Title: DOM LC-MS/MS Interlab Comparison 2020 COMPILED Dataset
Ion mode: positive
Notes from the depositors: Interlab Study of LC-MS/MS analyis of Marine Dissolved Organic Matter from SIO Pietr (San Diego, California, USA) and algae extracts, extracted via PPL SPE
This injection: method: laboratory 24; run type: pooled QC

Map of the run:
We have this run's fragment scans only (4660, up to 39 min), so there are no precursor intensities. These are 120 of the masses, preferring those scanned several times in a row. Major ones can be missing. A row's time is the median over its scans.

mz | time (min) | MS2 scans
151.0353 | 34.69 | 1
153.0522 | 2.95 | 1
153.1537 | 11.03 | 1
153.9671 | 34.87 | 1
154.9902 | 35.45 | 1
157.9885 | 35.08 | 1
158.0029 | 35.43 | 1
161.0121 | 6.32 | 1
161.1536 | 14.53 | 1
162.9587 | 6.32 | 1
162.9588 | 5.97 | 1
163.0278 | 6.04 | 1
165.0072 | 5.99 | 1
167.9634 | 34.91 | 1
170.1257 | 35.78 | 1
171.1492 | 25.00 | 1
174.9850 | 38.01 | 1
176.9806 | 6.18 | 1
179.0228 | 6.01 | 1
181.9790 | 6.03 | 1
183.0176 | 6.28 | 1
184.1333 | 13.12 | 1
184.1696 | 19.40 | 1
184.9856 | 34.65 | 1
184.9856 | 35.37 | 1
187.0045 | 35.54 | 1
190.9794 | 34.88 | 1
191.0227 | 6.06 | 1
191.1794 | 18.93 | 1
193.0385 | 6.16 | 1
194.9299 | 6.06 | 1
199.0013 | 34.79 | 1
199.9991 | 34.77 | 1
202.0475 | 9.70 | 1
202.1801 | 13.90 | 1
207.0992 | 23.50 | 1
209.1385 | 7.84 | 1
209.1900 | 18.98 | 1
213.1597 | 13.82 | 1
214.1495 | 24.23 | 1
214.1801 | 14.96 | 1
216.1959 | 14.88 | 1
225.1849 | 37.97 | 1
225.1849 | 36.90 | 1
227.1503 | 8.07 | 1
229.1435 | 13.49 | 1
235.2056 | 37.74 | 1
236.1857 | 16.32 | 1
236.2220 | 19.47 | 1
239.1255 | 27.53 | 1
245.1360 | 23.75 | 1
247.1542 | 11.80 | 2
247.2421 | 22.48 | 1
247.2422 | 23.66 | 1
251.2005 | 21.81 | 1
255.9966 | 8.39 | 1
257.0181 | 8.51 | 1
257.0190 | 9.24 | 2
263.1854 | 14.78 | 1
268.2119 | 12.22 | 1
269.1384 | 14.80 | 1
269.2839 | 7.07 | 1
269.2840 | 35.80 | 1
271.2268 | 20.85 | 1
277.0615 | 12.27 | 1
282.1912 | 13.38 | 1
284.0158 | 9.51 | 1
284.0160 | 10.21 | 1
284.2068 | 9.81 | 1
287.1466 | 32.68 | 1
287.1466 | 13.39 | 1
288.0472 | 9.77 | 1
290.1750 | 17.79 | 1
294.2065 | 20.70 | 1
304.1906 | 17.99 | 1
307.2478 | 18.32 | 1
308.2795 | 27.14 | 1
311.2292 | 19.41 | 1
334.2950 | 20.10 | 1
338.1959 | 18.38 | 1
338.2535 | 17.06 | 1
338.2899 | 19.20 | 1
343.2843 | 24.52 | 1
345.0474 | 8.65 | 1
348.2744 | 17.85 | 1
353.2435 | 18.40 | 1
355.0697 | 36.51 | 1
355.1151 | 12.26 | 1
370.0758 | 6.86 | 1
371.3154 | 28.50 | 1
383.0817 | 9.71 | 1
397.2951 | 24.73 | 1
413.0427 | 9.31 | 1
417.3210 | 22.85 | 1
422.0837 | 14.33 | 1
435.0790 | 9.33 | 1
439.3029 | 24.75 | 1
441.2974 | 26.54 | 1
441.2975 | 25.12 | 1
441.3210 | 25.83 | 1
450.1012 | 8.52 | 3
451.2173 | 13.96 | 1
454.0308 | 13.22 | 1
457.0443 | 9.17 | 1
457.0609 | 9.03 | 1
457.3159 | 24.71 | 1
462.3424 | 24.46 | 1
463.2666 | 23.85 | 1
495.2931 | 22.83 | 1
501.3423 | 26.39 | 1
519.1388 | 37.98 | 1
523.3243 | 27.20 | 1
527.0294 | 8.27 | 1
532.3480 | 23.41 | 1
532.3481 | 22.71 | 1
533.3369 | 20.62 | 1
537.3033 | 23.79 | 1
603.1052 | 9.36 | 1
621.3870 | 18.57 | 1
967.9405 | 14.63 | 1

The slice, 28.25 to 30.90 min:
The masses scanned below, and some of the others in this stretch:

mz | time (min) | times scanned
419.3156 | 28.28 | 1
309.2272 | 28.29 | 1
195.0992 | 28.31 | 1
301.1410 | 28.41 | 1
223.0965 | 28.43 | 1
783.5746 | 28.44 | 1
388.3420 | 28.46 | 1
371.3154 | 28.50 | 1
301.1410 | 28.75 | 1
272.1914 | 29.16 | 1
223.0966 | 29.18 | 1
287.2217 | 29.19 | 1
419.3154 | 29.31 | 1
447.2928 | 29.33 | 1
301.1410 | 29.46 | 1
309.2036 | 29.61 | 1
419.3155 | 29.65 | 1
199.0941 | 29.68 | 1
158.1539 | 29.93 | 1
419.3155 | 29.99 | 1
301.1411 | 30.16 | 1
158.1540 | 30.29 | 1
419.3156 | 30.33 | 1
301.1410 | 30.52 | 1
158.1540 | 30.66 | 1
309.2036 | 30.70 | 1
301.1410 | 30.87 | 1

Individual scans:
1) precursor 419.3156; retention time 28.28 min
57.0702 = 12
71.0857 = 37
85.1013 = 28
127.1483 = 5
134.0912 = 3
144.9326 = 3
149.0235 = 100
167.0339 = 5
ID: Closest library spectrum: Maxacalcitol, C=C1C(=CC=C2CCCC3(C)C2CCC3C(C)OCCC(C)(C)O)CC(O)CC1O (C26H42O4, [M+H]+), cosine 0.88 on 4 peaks; too weak to name it. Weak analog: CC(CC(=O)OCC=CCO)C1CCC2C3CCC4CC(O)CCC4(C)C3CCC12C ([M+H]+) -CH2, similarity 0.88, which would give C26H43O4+. Candidate ion formulas, none certain: C26H43O4+, score 0.88. Under C26H43O4+: fragments: 167.0339 C8H7O4+, 149.0235 C8H5O3+, 127.1483 C9H19+, 85.1013 C6H13+, 71.0857 C5H11+, 57.0702 C4H9+.

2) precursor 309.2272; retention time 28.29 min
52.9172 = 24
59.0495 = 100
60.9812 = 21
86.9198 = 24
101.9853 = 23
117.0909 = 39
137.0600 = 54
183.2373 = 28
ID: Likely PPG (5), CC(O)COC(C)COC(C)COC(C)COC(C)CO (C15H32O6, [M+H]+). (p = 0.77). Likely class: Organooxygen compounds.
Chance of each structure for C15H32O6 [M+H]+: PPG (5), CC(O)COC(C)COC(C)COC(C)COC(C)CO, p=0.77; none of these, p=0.23
Assigned peaks: 137.0600 = C8H9O2+; 117.0909 = C6H13O2+; 59.0495 = C3H7O+

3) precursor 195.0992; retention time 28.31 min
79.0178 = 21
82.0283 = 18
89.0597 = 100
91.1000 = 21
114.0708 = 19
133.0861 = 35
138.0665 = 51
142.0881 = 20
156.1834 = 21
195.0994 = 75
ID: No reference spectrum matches. No formula scored well. Small ions: 138.0665 C6H8N3O+, 133.0861 C6H13O3+, 89.0597 C4H9O2+. Possible markers: 133.0861 (polyethylene glycol unit), 89.0597 (polyethylene glycol unit).

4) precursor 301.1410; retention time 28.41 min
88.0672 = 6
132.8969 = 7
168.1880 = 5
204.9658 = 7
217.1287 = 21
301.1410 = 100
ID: The ion is C16H22NaO4+. This ion alone may not settle the call.

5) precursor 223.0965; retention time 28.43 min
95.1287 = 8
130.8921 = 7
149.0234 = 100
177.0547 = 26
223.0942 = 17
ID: Tentatively Diethyl phthalate, CCOC(=O)c1ccccc1C(=O)OCC (C12H14O4, [M+H]+). (p = 0.60).
Chance of each structure for C12H14O4 [M+H]+: Diethyl phthalate, CCOC(=O)c1ccccc1C(=O)OCC, p=0.60; Monobutyl phthalate, CCCCOC(=O)c1ccccc1C(=O)O, p=0.03; none of these, p=0.37
Assigned peaks: 223.0942 = C12H15O4+ (precursor); 177.0547 = C10H9O3+ (C2H6O lost); 149.0234 = C8H5O3+ (C4H10O lost)

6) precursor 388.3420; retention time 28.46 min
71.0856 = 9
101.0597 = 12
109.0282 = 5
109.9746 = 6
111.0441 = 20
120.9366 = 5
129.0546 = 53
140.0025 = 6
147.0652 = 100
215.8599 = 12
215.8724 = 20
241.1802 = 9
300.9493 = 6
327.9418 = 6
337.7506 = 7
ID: Likely Di(2-ethylhexyl) adipate, CCCCC(CC)COC(=O)CCCCC(=O)OCC(CC)CCCC (C22H42O4, [M+NH4]+). (p = 0.90). Likely class: Fatty Acyls.
Chance of each structure for C22H42O4 [M+NH4]+: Di(2-ethylhexyl) adipate, CCCCC(CC)COC(=O)CCCCC(=O)OCC(CC)CCCC, p=0.90; none of these, p=0.10
Assigned peaks: 147.0652 = C6H11O4+; 129.0546 = C6H9O3+; 111.0441 = C6H7O2+; 109.0282 = C6H5O2+; 101.0597 = C5H9O2+; 71.0856 = C5H11+

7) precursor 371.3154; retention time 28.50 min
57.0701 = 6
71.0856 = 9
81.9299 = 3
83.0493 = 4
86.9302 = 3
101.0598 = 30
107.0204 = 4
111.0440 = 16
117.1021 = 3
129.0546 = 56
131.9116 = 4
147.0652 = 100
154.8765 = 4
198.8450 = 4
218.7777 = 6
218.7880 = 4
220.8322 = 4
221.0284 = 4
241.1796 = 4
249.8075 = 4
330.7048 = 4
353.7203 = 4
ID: Comes out with scan 6, and the two masses fit one molecule, C22H42O4, as [M+NH4]+ there and [M+H]+ here. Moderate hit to Di(2-ethylhexyl) adipate, CCCCC(CC)COC(=O)CCCCC(=O)OCC(CC)CCCC; C22H42O4 as [M+H]+. The formula is firmer than the structure. Compound class: Lipids and lipid-like molecules > Fatty Acyls.
Assigned peaks: 241.1796 = C14H25O3+; 147.0652 = C6H11O4+; 129.0546 = C6H9O3+; 111.0440 = C6H7O2+; 101.0598 = C5H9O2+; 71.0856 = C5H11+; 57.0701 = C4H9+

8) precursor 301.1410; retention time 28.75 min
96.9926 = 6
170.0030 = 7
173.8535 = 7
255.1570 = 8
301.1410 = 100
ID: Tentative composition C16H22NaO4+.

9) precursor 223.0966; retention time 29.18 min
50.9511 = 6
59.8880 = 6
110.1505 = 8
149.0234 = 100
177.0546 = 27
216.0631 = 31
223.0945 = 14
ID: Tentatively Diethyl phthalate, CCOC(=O)c1ccccc1C(=O)OCC (C12H14O4, [M+H]+). (p = 0.61).
Chance of each structure for C12H14O4 [M+H]+: Diethyl phthalate, CCOC(=O)c1ccccc1C(=O)OCC, p=0.61; Monobutyl phthalate, CCCCOC(=O)c1ccccc1C(=O)O, p=0.03; none of these, p=0.36
Assigned peaks: 223.0945 = C12H15O4+ (precursor); 177.0546 = C10H9O3+ (C2H6O lost); 149.0234 = C8H5O3+ (C4H10O lost)

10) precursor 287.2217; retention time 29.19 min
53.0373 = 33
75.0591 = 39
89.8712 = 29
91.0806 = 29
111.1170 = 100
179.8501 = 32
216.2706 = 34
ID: Tentative composition C16H31O4+.

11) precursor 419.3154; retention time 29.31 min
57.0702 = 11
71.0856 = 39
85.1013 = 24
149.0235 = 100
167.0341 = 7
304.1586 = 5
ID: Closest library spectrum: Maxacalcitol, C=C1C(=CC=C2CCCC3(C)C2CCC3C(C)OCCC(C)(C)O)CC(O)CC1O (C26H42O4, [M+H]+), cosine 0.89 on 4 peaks; too weak to name it. Candidate ion formulas, none certain: C26H43O4+, score 0.89. Under C26H43O4+: fragment formulas: 167.0341 C8H7O4+, 149.0235 C8H5O3+, 85.1013 C6H13+, 71.0856 C5H11+, 57.0702 C4H9+.

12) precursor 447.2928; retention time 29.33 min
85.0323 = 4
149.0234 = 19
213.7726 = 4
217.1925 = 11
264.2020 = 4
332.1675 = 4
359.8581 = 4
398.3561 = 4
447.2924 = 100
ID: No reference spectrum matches. Candidate ion formulas, none certain: C21H44NaO8+, score 0.09.

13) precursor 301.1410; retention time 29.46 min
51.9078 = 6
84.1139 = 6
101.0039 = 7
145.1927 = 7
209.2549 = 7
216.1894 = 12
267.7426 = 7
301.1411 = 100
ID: The ion is C16H22NaO4+. This ion alone may not settle the call.

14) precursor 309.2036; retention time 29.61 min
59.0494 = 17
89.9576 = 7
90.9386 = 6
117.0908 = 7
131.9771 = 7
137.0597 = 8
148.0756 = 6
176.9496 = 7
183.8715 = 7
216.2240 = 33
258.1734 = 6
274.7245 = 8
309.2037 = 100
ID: The ion is C16H30NaO4+. This ion alone may not settle the call.

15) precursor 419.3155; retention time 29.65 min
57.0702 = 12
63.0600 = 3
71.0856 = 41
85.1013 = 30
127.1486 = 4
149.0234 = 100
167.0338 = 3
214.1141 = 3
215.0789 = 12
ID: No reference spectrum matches. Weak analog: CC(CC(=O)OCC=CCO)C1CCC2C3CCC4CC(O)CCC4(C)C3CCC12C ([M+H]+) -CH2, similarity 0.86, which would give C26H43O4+. Candidate ion formulas, none certain: C26H43O4+, score 0.87. Under C26H43O4+: peaks explained: 149.0234 C8H5O3+, 127.1486 C9H19+, 85.1013 C6H13+, 71.0856 C5H11+, 57.0702 C4H9+.

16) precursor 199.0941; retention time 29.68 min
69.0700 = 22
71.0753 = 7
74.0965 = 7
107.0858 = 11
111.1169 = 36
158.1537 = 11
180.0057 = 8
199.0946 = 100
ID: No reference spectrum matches. No formula scored well. Small ions: 69.0700 C5H9+.

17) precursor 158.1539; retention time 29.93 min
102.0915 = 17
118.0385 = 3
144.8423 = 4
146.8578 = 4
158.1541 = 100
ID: Likely formula C9H19NO ([M+H]+, ion C9H20NO+). (p = 0.90).
Assigned peaks: 158.1541 = C9H20NO+ (precursor); 102.0915 = C5H12NO+ (C4H8 lost)

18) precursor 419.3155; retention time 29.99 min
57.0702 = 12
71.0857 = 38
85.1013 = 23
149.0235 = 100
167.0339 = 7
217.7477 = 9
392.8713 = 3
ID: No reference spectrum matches. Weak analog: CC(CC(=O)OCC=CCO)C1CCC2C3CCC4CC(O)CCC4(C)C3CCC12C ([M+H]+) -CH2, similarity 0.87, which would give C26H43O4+. Candidate ion formulas, none certain: C26H43O4+, score 0.80. If right, neutral C26H42O4, [M+H]+. Under C26H43O4+: fragments: 167.0339 C8H7O4+, 149.0235 C8H5O3+, 85.1013 C6H13+, 71.0857 C5H11+, 57.0702 C4H9+.

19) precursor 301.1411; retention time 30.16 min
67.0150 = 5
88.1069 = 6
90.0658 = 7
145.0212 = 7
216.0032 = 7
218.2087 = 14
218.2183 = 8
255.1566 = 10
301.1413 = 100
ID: The ion is C16H22NaO4+. This ion alone may not settle the call.

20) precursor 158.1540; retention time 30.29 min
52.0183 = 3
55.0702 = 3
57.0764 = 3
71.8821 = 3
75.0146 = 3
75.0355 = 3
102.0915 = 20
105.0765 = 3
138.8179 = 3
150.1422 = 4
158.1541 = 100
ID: Likely formula C9H19NO ([M+H]+, ion C9H20NO+).

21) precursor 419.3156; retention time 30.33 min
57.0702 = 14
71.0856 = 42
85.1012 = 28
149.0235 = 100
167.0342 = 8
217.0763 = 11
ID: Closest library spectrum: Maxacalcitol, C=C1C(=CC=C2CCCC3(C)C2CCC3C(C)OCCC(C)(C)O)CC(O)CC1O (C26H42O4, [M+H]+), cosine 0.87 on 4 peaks; too weak to name it. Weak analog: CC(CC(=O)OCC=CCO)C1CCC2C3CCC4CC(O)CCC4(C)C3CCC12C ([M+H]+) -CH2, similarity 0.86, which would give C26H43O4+. Candidate ion formulas, none certain: C26H43O4+, score 0.90. Under C26H43O4+: fragments: 167.0342 C8H7O4+, 149.0235 C8H5O3+, 85.1012 C6H13+, 71.0856 C5H11+, 57.0702 C4H9+.

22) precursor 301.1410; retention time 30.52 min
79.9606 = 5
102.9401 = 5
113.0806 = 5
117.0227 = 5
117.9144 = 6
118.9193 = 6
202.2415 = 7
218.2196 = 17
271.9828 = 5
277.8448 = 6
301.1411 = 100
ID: The ion is C16H22NaO4+. This ion alone may not settle the call.

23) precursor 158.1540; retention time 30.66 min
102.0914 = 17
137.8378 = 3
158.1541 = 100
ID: Likely formula C9H19NO ([M+H]+, ion C9H20NO+). This scan alone may not settle the call. (p = 0.91).
Assigned peaks: 158.1541 = C9H20NO+ (precursor); 102.0914 = C5H12NO+ (C4H8 lost)

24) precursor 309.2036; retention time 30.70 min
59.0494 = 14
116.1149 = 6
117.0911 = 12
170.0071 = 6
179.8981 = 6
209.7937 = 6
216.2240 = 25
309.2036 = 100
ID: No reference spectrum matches. No formula scored well. Small ions: 117.0911 C6H13O2+, 59.0494 C3H7O+.

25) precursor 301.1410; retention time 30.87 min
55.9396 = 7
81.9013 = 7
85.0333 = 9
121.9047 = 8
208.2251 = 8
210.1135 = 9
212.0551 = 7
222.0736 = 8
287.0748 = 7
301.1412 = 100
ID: The ion is C16H22NaO4+. This ion alone may not settle the call.

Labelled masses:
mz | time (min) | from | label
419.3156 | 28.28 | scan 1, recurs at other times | no label (perhaps background, or a peak's tail)
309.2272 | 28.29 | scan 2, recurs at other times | likely PPG (5), C15H32O6 [M+H]+, usually a lab contaminant (perhaps background, or a peak's tail)
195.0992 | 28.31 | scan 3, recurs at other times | no label (perhaps background, or a peak's tail)
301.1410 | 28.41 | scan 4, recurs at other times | probably C16H22NaO4+ (perhaps background, or a peak's tail)
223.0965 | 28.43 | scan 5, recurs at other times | tentatively Diethyl phthalate, C12H14O4 [M+H]+, usually a lab contaminant (perhaps background, or a peak's tail)
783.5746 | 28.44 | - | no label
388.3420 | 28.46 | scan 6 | likely Di(2-ethylhexyl) adipate, C22H42O4 [M+NH4]+, usually a lab contaminant
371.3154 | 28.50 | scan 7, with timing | probably [M+H]+ of the molecule that gives 388.3420 (likely Di(2-ethylhexyl) adipate), usually a lab contaminant
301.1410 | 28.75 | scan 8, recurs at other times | tentatively C16H22NaO4+ (perhaps background, or a peak's tail)
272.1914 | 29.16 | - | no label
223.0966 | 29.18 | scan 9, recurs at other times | tentatively Diethyl phthalate, C12H14O4 [M+H]+, usually a lab contaminant (perhaps background, or a peak's tail)
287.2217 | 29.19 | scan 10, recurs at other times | tentatively C16H31O4+ (perhaps background, or a peak's tail)
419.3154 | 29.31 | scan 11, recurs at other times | no label (perhaps background, or a peak's tail)
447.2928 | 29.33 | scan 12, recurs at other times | no label (perhaps background, or a peak's tail)
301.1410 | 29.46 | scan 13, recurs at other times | probably C16H22NaO4+ (perhaps background, or a peak's tail)
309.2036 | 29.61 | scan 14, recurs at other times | probably C16H30NaO4+ (perhaps background, or a peak's tail)
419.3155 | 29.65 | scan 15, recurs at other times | no label (perhaps background, or a peak's tail)
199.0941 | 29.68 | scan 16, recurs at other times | no label (perhaps background, or a peak's tail)
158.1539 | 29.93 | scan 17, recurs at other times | probably C9H19NO [M+H]+ (perhaps background, or a peak's tail)
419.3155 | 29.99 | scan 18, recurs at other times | no label (perhaps background, or a peak's tail)
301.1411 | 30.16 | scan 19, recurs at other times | probably C16H22NaO4+ (perhaps background, or a peak's tail)
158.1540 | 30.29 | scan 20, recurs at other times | probably C9H19NO [M+H]+ (perhaps background, or a peak's tail)
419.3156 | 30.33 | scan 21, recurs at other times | no label (perhaps background, or a peak's tail)
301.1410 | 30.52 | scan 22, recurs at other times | probably C16H22NaO4+ (perhaps background, or a peak's tail)
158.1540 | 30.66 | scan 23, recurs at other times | probably C9H19NO [M+H]+ (perhaps background, or a peak's tail)
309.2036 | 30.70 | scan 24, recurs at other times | no label (perhaps background, or a peak's tail)
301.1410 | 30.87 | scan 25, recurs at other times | probably C16H22NaO4+ (perhaps background, or a peak's tail)

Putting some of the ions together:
- At 28.46 min, 2 masses probably come from one molecule, likely Di(2-ethylhexyl) adipate (C22H42O4), usually a lab contaminant: 388.3420 [M+NH4]+ and 371.3154 [M+H]+.